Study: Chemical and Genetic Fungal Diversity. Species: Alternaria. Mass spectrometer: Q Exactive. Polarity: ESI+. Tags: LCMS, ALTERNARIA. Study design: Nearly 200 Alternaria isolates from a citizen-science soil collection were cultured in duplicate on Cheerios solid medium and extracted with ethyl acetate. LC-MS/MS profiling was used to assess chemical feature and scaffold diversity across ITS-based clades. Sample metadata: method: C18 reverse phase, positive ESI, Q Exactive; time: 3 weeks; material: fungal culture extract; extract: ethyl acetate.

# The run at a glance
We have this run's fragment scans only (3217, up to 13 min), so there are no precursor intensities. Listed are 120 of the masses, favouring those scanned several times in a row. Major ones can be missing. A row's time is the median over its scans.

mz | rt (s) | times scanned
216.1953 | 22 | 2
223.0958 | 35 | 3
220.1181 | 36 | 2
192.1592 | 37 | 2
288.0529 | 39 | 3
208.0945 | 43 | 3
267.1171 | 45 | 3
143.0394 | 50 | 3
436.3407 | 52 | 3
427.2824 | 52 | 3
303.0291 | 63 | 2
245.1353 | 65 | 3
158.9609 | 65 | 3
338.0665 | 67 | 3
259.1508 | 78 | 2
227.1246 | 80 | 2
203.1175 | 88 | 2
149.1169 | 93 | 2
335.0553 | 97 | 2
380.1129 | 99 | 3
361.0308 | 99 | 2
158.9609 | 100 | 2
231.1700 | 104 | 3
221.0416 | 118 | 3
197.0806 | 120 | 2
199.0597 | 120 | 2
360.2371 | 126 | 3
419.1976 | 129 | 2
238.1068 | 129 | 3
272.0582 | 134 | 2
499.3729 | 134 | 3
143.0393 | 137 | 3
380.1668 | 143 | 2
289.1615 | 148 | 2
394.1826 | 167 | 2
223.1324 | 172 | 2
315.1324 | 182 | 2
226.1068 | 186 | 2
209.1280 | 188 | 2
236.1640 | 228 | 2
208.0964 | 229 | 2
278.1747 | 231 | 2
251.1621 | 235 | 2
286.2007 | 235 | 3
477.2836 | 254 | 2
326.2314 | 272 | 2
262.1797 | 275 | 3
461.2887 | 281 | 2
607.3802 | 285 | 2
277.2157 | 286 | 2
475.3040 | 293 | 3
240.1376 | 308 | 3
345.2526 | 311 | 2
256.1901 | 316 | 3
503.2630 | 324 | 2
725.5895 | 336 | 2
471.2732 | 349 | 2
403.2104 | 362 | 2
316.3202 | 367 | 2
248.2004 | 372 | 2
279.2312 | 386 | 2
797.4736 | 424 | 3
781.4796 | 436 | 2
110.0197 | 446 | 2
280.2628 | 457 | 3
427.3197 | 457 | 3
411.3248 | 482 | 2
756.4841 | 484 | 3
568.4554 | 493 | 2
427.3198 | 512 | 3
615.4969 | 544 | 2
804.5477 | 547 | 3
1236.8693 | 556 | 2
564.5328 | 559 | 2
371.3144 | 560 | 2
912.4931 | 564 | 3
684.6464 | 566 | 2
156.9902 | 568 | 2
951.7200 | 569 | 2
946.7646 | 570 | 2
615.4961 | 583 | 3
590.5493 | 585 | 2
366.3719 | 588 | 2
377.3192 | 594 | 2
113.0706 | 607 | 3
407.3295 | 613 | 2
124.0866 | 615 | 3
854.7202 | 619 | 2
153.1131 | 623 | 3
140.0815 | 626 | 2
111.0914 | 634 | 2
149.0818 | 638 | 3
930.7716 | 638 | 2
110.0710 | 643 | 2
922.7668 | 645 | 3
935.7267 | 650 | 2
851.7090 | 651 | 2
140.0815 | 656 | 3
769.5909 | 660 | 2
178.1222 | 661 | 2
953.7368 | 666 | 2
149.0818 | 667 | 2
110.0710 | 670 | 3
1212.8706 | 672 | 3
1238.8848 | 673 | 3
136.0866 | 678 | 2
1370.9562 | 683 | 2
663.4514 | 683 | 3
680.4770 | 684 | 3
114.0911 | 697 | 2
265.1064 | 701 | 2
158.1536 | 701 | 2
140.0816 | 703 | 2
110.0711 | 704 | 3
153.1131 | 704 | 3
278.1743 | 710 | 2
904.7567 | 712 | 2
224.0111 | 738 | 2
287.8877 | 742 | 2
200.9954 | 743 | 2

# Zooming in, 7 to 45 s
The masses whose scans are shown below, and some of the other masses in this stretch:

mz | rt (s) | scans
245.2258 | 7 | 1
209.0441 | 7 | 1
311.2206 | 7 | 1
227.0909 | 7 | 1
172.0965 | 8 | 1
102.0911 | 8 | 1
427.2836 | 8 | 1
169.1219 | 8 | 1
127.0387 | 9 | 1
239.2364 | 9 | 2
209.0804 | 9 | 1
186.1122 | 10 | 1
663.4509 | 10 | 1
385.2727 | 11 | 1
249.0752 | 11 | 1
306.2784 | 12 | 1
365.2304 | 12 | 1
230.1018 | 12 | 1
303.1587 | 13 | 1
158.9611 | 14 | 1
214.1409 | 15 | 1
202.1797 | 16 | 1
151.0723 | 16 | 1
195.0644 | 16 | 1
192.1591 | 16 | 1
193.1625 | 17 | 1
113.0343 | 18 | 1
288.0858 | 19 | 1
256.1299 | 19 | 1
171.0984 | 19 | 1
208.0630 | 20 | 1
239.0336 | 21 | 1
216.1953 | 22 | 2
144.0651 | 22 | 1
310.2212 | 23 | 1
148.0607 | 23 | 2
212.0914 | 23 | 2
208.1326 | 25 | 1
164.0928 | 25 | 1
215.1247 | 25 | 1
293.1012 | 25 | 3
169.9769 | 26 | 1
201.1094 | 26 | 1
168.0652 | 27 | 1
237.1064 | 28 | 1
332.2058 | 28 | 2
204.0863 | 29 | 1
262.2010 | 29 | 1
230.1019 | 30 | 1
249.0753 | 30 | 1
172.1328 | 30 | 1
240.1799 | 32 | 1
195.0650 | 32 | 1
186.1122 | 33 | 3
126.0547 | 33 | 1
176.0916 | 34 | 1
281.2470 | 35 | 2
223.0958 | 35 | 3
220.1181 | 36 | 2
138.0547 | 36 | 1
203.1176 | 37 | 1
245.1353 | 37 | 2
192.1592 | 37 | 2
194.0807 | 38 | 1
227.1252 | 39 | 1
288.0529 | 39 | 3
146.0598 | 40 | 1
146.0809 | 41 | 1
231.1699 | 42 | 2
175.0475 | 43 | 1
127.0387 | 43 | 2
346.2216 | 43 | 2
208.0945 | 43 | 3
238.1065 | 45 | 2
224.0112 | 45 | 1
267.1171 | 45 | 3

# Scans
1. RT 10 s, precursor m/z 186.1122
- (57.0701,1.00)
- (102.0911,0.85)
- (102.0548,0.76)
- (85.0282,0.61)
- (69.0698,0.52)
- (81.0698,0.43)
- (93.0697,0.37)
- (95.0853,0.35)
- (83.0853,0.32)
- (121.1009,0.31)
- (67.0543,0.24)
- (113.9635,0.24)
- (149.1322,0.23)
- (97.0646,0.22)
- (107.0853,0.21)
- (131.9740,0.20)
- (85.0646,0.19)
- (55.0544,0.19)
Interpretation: Tentative composition C9H16NO3+. Confidence 0.59.
Peak formulas, by exact mass: m/z 55.0544 C4H7+ | m/z 57.0701 C4H9+ | m/z 67.0543 C5H7+ | m/z 69.0698 C5H9+ | m/z 81.0698 C6H9+ | m/z 83.0853 C6H11+ | m/z 85.0282 C4H5O2+ | m/z 85.0646 C5H9O+ | m/z 93.0697 C7H9+ loss of C2H7NO3 | m/z 95.0853 C7H11+ loss of C2H5NO3 | m/z 97.0646 C6H9O+ loss of C3H7NO2 | m/z 102.0548 C4H8NO2+ loss of C5H8O | m/z 102.0911 C5H12NO+ loss of C4H4O2 | m/z 107.0853 C8H11+ loss of CH5NO3

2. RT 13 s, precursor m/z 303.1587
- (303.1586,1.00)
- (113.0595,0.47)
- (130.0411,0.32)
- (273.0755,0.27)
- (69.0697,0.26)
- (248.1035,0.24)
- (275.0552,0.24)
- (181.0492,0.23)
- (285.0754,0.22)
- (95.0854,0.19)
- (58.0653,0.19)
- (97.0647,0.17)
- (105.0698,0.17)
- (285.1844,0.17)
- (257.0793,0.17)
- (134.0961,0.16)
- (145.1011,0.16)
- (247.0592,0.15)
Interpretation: Tentative composition C18H23O4+. Confidence 0.76.
Peak formulas, by exact mass: m/z 69.0697 C5H9+ | m/z 95.0854 C7H11+ | m/z 97.0647 C6H9O+ | m/z 105.0698 C8H9+ | m/z 113.0595 C6H9O2+ | m/z 130.0411 C9H6O+• | m/z 145.1011 C11H13+ | m/z 181.0492 C9H9O4+ | m/z 248.1035 C14H16O4+• | m/z 303.1586 C18H23O4+ (precursor)

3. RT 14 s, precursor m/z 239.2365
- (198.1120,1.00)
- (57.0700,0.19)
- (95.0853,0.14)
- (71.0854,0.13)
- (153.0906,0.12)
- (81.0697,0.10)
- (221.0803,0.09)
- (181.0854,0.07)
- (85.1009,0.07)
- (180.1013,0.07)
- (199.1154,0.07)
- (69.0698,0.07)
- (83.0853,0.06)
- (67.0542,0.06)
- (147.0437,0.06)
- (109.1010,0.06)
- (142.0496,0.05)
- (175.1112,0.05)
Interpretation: The ion is C16H31O+. Much of the strong signal is not assigned to this ion.

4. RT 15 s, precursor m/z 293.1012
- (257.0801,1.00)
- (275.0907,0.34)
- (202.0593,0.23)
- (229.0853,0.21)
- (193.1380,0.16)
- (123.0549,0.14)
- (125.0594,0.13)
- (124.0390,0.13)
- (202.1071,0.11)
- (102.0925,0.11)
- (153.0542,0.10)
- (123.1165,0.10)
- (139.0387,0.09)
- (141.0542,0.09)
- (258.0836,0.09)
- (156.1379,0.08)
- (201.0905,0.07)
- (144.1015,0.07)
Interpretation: Likely Altenuene, COc1cc(O)c2c(c1)C1=CC(O)C(O)CC1(C)OC2=O or a close isomer (C15H16O6, [M+H]+). Confidence 0.73.
Peak formulas, by exact mass: m/z 125.0594 C7H9O2+ | m/z 139.0387 C7H7O3+ | m/z 141.0542 C7H9O3+ | m/z 153.0542 C8H9O3+ | m/z 201.0905 C13H13O2+ loss of C2H4O4 | m/z 229.0853 C14H13O3+ loss of CH2O2 + H2O | m/z 257.0801 C15H13O4+ loss of 2 H2O | m/z 275.0907 C15H15O5+ loss of H2O
Possible structures for C15H16O6 [M+H]+ (probability): Altenuene, COc1cc(O)c2c(c1)C1=CC(O)C(O)CC1(C)OC2=O, p=0.46 | COc1cc(O)c2c(c1)C1=C(C)CC(O)C(O)C1OC2=O, p=0.03 | none of these, p=0.51

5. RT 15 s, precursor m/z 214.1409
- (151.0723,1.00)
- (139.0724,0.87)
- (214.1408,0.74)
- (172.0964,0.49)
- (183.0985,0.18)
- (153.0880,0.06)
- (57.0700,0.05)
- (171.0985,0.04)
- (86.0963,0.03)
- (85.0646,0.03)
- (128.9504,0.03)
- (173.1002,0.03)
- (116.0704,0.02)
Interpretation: Ion C9H21NNaO3+, likely [M+Na]+ of C9H21NO3; structure open. This ion alone may not settle the call. Confidence 0.88.
Peak formulas, by exact mass: m/z 57.0700 C4H9+ | m/z 139.0724 C6H12NaO2+ loss of C3H9NO | m/z 153.0880 C7H14NaO2+ loss of C2H7NO | m/z 183.0985 C8H16NaO3+ loss of CH5N | m/z 214.1408 C9H21NNaO3+ (precursor)

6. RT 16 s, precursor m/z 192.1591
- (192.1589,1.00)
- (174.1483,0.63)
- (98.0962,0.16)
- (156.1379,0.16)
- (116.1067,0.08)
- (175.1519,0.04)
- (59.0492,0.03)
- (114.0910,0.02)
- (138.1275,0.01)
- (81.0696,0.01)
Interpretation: Elutes with scan 5, and together they fit one molecule, C9H21NO3, as [M+Na]+ there and [M+H]+ here. Neutral formula C9H21NO3 ([M+H]+); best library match Triisopropanolamine, SMILES CC(O)CN(CC(C)O)CC(C)O.
Peak formulas, by exact mass: m/z 59.0492 C3H7O+ | m/z 81.0696 C6H9+ | m/z 98.0962 C6H12N+ | m/z 114.0910 C6H12NO+ | m/z 116.1067 C6H14NO+ loss of C3H8O2 | m/z 138.1275 C9H16N+ loss of 3 H2O | m/z 156.1379 C9H18NO+ loss of 2 H2O | m/z 174.1483 C9H20NO2+ loss of H2O | m/z 192.1589 C9H22NO3+ (precursor)

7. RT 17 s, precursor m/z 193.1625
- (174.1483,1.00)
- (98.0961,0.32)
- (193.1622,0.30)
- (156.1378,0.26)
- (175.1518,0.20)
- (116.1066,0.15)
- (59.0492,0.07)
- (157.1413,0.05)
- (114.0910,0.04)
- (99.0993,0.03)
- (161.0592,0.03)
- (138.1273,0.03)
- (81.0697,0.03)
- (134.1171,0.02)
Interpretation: Likely Triisopropanolamine, CC(O)CN(CC(C)O)CC(C)O (C9H21NO3, [M+H]+). Confidence 0.82. Class: Organonitrogen compounds. The selected precursor is its M+1 isotope peak.

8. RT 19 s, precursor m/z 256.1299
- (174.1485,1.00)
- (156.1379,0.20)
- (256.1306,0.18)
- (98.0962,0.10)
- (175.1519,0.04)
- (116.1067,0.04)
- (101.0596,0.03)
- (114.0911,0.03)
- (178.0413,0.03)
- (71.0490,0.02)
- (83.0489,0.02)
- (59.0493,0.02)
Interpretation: Fragments with one fitting formula: 174.1485 C9H20NO2+, 156.1379 C9H18NO+, 98.0962 C6H12N+.

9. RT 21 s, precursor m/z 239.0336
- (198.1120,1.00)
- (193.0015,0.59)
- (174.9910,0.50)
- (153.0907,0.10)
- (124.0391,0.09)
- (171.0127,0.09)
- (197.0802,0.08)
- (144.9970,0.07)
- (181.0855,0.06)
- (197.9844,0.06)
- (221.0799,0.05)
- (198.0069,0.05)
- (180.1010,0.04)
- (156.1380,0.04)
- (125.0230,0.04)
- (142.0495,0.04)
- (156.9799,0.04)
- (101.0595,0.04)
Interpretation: Reads as metal adduct ion. Confidence 0.54.

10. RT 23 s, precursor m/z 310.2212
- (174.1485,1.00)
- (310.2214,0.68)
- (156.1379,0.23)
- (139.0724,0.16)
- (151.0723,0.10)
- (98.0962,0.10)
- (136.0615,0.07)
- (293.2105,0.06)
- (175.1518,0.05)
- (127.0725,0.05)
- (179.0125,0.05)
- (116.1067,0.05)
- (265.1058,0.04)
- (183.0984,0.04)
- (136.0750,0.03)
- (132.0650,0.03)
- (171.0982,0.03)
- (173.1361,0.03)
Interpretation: Tentative composition C14H32NO6+. This scan alone may not settle the call. Confidence 0.87.
Peak formulas, by exact mass: m/z 98.0962 C6H12N+ | m/z 116.1067 C6H14NO+ | m/z 156.1379 C9H18NO+ | m/z 174.1485 C9H20NO2+ | m/z 310.2214 C14H32NO6+ (precursor)

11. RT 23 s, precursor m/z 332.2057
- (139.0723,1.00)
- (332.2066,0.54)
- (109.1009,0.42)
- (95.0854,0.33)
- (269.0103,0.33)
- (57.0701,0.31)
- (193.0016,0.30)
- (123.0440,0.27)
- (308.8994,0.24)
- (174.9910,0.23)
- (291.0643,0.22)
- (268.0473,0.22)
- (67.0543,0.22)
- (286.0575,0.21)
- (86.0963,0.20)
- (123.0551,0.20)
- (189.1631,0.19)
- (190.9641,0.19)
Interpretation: Tentative composition C16H30NO6+. This scan alone may not settle the call.

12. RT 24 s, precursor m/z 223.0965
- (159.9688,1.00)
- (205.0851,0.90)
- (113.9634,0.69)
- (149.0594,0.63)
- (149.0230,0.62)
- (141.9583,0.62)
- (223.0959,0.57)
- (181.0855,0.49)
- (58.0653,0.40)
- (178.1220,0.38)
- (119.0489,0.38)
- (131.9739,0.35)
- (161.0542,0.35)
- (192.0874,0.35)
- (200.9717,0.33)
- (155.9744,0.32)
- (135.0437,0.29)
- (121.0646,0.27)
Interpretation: Ion C12H15O4+, likely [M+H]+ of C12H14O4; structure open.

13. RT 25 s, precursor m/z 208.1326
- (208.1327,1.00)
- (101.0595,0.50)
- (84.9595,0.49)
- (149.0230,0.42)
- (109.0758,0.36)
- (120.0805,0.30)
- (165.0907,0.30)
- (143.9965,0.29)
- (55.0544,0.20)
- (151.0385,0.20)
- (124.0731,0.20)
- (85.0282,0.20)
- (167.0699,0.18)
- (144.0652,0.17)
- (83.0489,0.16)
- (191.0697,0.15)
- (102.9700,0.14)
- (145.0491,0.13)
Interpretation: The ion is C12H18NO2+. This scan alone may not settle the call.

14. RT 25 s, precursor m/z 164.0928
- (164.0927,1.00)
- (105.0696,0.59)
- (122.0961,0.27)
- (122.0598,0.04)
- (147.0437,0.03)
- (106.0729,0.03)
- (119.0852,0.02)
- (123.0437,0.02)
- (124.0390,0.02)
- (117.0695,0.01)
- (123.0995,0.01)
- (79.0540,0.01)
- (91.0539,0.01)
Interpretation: Fragments with one fitting formula: 122.0961 C8H12N+, 122.0598 C7H8NO+, 105.0696 C8H9+.

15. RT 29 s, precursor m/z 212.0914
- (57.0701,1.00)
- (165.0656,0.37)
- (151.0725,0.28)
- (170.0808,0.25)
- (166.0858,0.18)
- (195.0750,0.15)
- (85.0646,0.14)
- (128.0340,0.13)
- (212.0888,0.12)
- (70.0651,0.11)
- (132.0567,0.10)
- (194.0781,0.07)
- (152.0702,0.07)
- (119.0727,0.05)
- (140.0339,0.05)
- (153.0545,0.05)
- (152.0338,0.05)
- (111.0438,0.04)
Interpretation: Tentative composition C10H14NO4+. Confidence 0.81.
Peak formulas, by exact mass: m/z 57.0701 C4H9+ | m/z 70.0651 C4H8N+ | m/z 85.0646 C5H9O+ | m/z 111.0438 C6H7O2+ | m/z 128.0340 C5H6NO3+ loss of C5H8O | m/z 140.0339 C6H6NO3+ loss of C4H8O | m/z 152.0338 C7H6NO3+ loss of C3H8O | m/z 152.0702 C8H10NO2+ loss of C2H4O2 | m/z 153.0545 C8H9O3+ loss of C2H5NO | m/z 166.0858 C9H12NO2+ loss of CH2O2 | m/z 170.0808 C8H12NO3+ loss of C2H2O | m/z 212.0888 C10H14NO4+ (precursor)

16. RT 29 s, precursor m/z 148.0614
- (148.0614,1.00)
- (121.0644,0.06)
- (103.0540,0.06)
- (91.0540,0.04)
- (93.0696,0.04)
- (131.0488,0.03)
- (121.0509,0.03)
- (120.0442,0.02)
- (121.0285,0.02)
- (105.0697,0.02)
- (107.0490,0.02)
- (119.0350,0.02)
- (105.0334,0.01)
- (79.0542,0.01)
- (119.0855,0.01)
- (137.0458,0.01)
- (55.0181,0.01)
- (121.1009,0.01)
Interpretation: Neutral losses: HCN to 121.0509. Fragments with one fitting formula: 121.0509 C5H5N4+, 119.0350 C5H3N4+, 107.0490 C7H7O+, 103.0540 C8H7+, 91.0540 C7H7+, 79.0542 C6H7+, 55.0181 C3H3O+. Commonly read as 91.0540 (benzyl or tropylium), though other structures fit.

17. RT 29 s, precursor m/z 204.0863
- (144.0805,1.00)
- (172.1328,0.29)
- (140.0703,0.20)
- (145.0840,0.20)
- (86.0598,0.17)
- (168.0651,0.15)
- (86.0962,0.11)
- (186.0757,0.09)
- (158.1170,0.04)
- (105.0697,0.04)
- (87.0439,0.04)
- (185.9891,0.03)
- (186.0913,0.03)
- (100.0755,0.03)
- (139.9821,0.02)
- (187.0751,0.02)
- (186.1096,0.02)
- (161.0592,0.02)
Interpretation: Ion C8H14NO5+, likely [M+H]+ of C8H13NO5; structure open. Much of the strong signal is not assigned to this ion.

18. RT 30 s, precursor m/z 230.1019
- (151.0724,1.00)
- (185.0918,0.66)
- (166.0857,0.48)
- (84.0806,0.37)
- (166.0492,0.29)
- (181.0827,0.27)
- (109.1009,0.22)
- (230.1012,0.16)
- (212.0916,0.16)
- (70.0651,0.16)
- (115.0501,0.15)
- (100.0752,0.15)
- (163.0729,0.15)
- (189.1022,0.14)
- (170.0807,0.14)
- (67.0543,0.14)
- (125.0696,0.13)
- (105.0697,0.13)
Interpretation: The ion is C10H16NO5+. This scan alone may not settle the call.

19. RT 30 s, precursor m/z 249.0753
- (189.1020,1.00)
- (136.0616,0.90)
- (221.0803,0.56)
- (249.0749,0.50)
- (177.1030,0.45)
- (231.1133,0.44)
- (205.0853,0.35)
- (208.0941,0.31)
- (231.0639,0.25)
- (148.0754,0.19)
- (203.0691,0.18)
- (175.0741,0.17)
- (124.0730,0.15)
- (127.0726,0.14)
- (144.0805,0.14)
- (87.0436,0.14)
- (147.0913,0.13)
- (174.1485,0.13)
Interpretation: Neutral losses: H2O to 231.0639, CO to 221.0803, CO2 to 205.0853, CH2O2 to 203.0691. Fragments with one fitting formula: 144.0805 C10H10N+, 87.0436 C4H7O2+.

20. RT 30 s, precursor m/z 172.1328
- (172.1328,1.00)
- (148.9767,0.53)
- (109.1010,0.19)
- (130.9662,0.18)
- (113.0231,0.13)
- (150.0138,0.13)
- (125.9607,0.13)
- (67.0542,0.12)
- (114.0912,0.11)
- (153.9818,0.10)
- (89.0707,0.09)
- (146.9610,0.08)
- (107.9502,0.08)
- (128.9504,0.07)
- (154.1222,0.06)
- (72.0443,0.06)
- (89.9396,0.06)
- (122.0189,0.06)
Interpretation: The ion is C9H18NO2+.

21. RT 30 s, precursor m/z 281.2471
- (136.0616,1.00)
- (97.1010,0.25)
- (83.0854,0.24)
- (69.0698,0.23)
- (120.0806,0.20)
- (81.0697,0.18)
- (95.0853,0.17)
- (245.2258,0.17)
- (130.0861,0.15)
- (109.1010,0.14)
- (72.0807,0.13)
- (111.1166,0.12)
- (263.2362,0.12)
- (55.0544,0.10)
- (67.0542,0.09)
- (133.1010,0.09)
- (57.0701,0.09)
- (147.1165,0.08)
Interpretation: Neutral losses: H2O to 263.2362, 2 H2O to 245.2258. Fragments with one fitting formula: 111.1166 C8H15+, 109.1010 C8H13+, 97.1010 C7H13+, 95.0853 C7H11+, 83.0854 C6H11+, 81.0697 C6H9+, 72.0807 C4H10N+, 69.0698 C5H9+, 67.0542 C5H7+, 57.0701 C4H9+, 55.0544 C4H7+.

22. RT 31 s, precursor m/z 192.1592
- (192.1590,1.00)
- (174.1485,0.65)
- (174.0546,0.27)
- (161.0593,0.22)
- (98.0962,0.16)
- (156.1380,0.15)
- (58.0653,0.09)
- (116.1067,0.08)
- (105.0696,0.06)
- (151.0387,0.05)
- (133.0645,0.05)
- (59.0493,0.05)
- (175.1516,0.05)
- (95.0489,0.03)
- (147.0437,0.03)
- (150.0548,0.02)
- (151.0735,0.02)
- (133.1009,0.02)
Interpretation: [M+H]+ of C9H21NO3; a weak lead is Triisopropanolamine, CC(O)CN(CC(C)O)CC(C)O or something close to it. Confidence 0.62.
Peak formulas, by exact mass: m/z 58.0653 C3H8N+ | m/z 59.0493 C3H7O+ | m/z 95.0489 C6H7O+ | m/z 98.0962 C6H12N+ | m/z 105.0696 C8H9+ | m/z 116.1067 C6H14NO+ loss of C3H8O2 | m/z 156.1380 C9H18NO+ loss of 2 H2O | m/z 174.1485 C9H20NO2+ loss of H2O | m/z 192.1590 C9H22NO3+ (precursor)
Possible structures for C9H21NO3 [M+H]+ (probability): Triisopropanolamine, CC(O)CN(CC(C)O)CC(C)O, p=0.49 | 1-[2-hydroxypropan-2-yl(1-hydroxypropyl)amino]propan-1-ol, CCC(O)N(C(O)CC)C(C)(C)O, p=0.05 | none of these, p=0.46

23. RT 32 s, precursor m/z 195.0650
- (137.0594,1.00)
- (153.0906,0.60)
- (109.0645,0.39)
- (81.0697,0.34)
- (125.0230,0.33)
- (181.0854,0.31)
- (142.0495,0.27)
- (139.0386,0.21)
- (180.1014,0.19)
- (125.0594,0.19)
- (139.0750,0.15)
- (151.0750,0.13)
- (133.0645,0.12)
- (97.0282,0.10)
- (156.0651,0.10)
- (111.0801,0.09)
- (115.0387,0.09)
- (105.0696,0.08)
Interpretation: Ion C10H11O4+, likely [M+H]+ of C10H10O4; structure open. Confidence 0.79.
Peak formulas, by exact mass: m/z 81.0697 C6H9+ | m/z 97.0282 C5H5O2+ loss of C5H6O2 | m/z 105.0696 C8H9+ loss of C2H2O4 | m/z 109.0645 C7H9O+ loss of C3H2O3 | m/z 111.0801 C7H11O+ loss of C3O3 | m/z 115.0387 C5H7O3+ loss of C5H4O | m/z 125.0230 C6H5O3+ loss of C4H6O | m/z 125.0594 C7H9O2+ loss of C3H2O2 | m/z 133.0645 C9H9O+ loss of CH2O3 | m/z 137.0594 C8H9O2+ loss of C2H2O2 | m/z 139.0386 C7H7O3+ loss of C3H4O | m/z 139.0750 C8H11O2+ loss of C2O2 | m/z 151.0750 C9H11O2+ loss of CO2

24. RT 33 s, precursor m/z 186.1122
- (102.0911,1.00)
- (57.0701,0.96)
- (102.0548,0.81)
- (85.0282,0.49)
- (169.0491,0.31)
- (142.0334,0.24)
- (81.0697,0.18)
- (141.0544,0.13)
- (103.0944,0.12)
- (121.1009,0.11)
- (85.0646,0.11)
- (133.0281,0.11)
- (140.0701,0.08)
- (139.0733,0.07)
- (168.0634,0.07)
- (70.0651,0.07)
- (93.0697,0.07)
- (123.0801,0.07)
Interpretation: Ion C9H16NO3+, likely [M+H]+ of C9H15NO3; structure open. Confidence 0.81.
Peak formulas, by exact mass: m/z 57.0701 C4H9+ | m/z 70.0651 C4H8N+ | m/z 81.0697 C6H9+ | m/z 85.0282 C4H5O2+ | m/z 85.0646 C5H9O+ | m/z 93.0697 C7H9+ loss of C2H7NO3 | m/z 102.0548 C4H8NO2+ loss of C5H8O | m/z 102.0911 C5H12NO+ loss of C4H4O2 | m/z 123.0801 C8H11O+ loss of CH5NO2 | m/z 140.0701 C7H10NO2+ loss of C2H6O | m/z 141.0544 C7H9O3+ loss of C2H7N
Possible structures for C9H15NO3 [M+H]+ (probability): CC(=O)CC(=O)NC(=O)CC(C)C (in silico), p=0.07 | 2-methyl-N-(3-oxobutanoyl)butanamide, CCC(C)C(=O)NC(=O)CC(C)=O, p=0.06 | N-(3-oxobutanoyl)pentanamide, CCCCC(=O)NC(=O)CC(C)=O, p=0.04 | none of these, p=0.83

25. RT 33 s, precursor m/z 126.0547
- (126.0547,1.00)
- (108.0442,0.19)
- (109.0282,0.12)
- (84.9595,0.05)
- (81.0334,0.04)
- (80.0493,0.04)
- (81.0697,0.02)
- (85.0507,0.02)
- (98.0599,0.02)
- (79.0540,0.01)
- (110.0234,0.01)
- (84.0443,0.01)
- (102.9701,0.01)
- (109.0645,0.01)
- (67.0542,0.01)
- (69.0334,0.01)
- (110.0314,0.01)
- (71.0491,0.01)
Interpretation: The ion is C6H8NO2+. Confidence 0.99.
Peak formulas, by exact mass: m/z 67.0542 C5H7+ loss of CHNO2 | m/z 80.0493 C5H6N+ loss of CH2O2 | m/z 81.0334 C5H5O+ loss of CH3NO | m/z 84.0443 C4H6NO+ loss of C2H2O | m/z 98.0599 C5H8NO+ loss of CO | m/z 108.0442 C6H6NO+ loss of H2O | m/z 109.0282 C6H5O2+ loss of NH3 | m/z 110.0234 C5H4NO2+ loss of CH4 | m/z 126.0547 C6H8NO2+ (precursor)

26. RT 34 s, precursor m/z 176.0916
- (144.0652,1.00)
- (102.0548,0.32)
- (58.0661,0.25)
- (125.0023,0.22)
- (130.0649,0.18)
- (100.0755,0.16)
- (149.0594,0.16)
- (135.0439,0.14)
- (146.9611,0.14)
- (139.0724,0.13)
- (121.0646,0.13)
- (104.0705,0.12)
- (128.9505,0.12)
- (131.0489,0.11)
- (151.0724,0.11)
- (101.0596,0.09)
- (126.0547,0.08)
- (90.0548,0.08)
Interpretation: Ion C7H14NO4+, likely [M+H]+ of C7H13NO4; structure open.

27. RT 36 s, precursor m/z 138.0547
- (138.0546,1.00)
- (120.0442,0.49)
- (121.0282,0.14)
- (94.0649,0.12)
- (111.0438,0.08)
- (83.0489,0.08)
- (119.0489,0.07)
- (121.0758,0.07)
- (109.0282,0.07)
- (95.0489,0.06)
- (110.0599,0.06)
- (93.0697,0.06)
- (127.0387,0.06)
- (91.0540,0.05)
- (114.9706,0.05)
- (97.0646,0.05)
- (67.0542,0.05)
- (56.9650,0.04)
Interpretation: The ion is C7H8NO2+. Confidence 1.00.
Peak formulas, by exact mass: m/z 67.0542 C5H7+ loss of C2HNO2 | m/z 83.0489 C5H7O+ loss of C2HNO | m/z 94.0649 C6H8N+ loss of CO2 | m/z 95.0489 C6H7O+ loss of HNCO | m/z 109.0282 C6H5O2+ loss of CH3N | m/z 110.0599 C6H8NO+ loss of CO | m/z 111.0438 C6H7O2+ loss of HCN | m/z 120.0442 C7H6NO+ loss of H2O | m/z 121.0282 C7H5O2+ loss of NH3 | m/z 138.0546 C7H8NO2+ (precursor)

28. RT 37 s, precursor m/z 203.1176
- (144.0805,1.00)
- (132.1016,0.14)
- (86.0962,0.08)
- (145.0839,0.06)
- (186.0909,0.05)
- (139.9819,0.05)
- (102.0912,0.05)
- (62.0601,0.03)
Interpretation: Ion C12H15N2O+, likely [M+H]+ of C12H14N2O; structure open. Confidence 0.95.
Peak formulas, by exact mass: m/z 144.0805 C10H10N+ loss of C2H5NO | m/z 186.0909 C12H12NO+ loss of NH3
Possible structures for C12H14N2O [M+H]+ (probability): N-Acetyltryptamine, CC(=O)NCCc1c[nH]c2ccccc12, p=0.19 | none of these, p=0.81

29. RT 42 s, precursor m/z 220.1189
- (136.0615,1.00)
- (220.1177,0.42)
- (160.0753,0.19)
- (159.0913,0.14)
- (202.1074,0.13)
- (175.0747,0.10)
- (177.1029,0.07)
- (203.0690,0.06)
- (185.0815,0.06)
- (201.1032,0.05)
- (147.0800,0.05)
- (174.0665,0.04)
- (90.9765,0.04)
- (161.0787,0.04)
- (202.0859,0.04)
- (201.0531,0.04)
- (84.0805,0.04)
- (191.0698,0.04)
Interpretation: Tentatively Zeatin, CC(=CCNc1nc[nH]c2ncnc1-2)CO (C10H13N5O, [M+H]+). Confidence 0.63.
Peak formulas, by exact mass: m/z 136.0615 C5H6N5+ loss of C5H8O | m/z 185.0815 C10H9N4+ loss of H2O + NH3 | m/z 202.1074 C10H12N5+ loss of H2O | m/z 220.1177 C10H14N5O+ (precursor)
Possible structures for C10H13N5O [M+H]+ (probability): Zeatin, CC(=CCNc1nc[nH]c2ncnc1-2)CO, p=0.63 | none of these, p=0.37

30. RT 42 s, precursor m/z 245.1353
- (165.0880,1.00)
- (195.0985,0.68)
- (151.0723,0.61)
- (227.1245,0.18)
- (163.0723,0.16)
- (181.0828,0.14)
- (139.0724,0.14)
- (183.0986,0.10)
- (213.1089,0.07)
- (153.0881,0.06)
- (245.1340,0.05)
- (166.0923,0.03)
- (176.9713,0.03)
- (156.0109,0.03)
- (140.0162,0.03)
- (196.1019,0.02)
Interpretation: Tentative composition C8H17N6O3+. Confidence 0.70.
Peak formulas, by exact mass: m/z 163.0723 C6H7N6+ | m/z 165.0880 C6H9N6+ | m/z 181.0828 C6H9N6O+ | m/z 183.0986 C6H11N6O+ loss of C2H6O2 | m/z 195.0985 C7H11N6O+ | m/z 213.1089 C7H13N6O2+ loss of CH4O | m/z 227.1245 C8H15N6O2+ loss of H2O | m/z 245.1340 C8H17N6O3+ (precursor)

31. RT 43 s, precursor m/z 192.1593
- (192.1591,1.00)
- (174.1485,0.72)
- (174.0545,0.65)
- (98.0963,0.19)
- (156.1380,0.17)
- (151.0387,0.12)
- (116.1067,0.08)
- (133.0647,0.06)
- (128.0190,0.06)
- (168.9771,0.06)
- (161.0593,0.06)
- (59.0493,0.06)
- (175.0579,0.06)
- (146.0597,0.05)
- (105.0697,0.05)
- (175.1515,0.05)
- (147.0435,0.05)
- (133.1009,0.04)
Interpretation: [M+H]+ of C9H21NO3; a weak lead is Triisopropanolamine, CC(O)CN(CC(C)O)CC(C)O or something close to it. Confidence 0.62.
Peak formulas, by exact mass: m/z 59.0493 C3H7O+ | m/z 98.0963 C6H12N+ | m/z 105.0697 C8H9+ | m/z 116.1067 C6H14NO+ loss of C3H8O2 | m/z 156.1380 C9H18NO+ loss of 2 H2O | m/z 174.1485 C9H20NO2+ loss of H2O | m/z 192.1591 C9H22NO3+ (precursor)
Possible structures for C9H21NO3 [M+H]+ (probability): Triisopropanolamine, CC(O)CN(CC(C)O)CC(C)O, p=0.49 | 1-[2-hydroxypropan-2-yl(1-hydroxypropyl)amino]propan-1-ol, CCC(O)N(C(O)CC)C(C)(C)O, p=0.05 | none of these, p=0.46

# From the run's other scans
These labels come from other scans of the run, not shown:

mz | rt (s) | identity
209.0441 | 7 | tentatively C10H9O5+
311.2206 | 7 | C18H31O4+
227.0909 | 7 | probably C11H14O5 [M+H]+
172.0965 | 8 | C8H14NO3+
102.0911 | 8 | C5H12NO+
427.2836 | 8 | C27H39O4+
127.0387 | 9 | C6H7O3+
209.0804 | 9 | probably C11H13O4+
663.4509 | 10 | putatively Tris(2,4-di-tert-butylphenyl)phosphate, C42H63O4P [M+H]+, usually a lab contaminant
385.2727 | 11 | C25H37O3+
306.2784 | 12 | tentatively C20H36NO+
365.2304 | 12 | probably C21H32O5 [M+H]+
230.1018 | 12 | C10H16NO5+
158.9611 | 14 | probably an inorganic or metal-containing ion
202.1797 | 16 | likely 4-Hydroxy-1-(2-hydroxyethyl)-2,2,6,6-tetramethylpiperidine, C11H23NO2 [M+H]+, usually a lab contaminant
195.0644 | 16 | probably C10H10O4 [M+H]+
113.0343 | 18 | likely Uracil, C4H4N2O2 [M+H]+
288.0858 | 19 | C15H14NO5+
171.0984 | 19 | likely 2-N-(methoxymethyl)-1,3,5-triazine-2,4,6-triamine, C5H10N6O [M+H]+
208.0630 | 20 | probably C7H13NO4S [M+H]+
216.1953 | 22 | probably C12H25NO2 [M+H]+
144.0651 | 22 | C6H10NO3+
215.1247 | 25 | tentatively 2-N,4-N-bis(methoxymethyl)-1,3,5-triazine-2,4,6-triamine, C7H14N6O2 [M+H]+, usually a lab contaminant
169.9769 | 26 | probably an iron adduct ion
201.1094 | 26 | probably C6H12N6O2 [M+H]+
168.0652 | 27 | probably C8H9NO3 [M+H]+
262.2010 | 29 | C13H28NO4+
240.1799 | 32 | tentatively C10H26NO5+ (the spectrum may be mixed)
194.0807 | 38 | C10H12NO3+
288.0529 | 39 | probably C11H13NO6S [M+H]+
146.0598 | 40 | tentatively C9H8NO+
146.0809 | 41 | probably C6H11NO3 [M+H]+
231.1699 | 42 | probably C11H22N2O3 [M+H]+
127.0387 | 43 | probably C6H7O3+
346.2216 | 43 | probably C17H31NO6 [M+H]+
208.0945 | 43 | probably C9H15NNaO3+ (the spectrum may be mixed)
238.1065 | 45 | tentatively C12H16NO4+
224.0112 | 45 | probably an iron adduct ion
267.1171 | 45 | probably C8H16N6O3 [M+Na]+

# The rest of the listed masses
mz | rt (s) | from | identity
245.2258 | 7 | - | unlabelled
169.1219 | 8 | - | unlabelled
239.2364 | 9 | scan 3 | probably C16H31O+ (the spectrum may be mixed)
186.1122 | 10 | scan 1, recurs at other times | tentatively C9H16NO3+ (perhaps background, or a peak's tail)
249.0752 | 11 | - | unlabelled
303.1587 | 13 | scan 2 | tentatively C18H23O4+
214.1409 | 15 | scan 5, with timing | probably [M+Na]+ of the molecule that gives 192.1591 (putatively Triisopropanolamine), usually a lab contaminant
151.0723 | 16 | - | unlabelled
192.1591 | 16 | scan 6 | putatively Triisopropanolamine, C9H21NO3 [M+H]+, usually a lab contaminant
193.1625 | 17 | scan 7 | perhaps an isotope peak of C9H22NO3+
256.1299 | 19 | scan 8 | unlabelled
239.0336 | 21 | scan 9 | probably a metal adduct ion
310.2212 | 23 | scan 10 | tentatively C14H32NO6+
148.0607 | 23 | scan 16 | unlabelled
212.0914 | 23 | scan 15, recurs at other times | tentatively C10H14NO4+ (perhaps background, or a peak's tail)
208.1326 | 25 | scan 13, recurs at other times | probably C12H18NO2+ (perhaps background, or a peak's tail)
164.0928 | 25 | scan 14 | unlabelled
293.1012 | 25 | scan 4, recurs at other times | likely Altenuene or an isomer, C15H16O6 [M+H]+ (perhaps background, or a peak's tail)
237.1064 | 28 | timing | probably [M+Na]+ of the molecule that gives 215.1247 (C7H14N6O2), usually a lab contaminant
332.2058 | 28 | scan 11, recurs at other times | tentatively C16H30NO6+ (perhaps background, or a peak's tail)
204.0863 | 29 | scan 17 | probably C8H13NO5 [M+H]+ (the spectrum may be mixed)
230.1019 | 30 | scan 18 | probably C10H16NO5+
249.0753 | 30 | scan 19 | unlabelled
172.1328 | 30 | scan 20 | probably C9H18NO2+
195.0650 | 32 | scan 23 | probably C10H10O4 [M+H]+
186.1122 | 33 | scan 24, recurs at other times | probably C9H15NO3 [M+H]+ (perhaps background, or a peak's tail)
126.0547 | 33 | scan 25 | C6H8NO2+
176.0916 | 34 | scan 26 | probably C7H13NO4 [M+H]+
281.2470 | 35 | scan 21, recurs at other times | unlabelled (perhaps background, or a peak's tail)
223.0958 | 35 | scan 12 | probably C12H14O4 [M+H]+
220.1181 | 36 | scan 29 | tentatively Zeatin, C10H13N5O [M+H]+
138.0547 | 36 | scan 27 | C7H8NO2+
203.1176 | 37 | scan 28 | probably C12H14N2O [M+H]+
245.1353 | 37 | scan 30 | tentatively C8H17N6O3+
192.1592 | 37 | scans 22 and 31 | tentatively Triisopropanolamine or an isomer, C9H21NO3 [M+H]+, usually a lab contaminant
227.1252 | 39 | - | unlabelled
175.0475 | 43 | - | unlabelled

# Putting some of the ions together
- At 16 s, 2 masses probably come from one molecule, putatively Triisopropanolamine (C9H21NO3), usually a lab contaminant: 192.1591 [M+H]+ and 214.1409 [M+Na]+.
- At 25 s, 2 masses probably come from one molecule, tentatively 2-N,4-N-bis(methoxymethyl)-1,3,5-triazine-2,4,6-triamine (C7H14N6O2), usually a lab contaminant: 215.1247 [M+H]+ and 237.1064 [M+Na]+.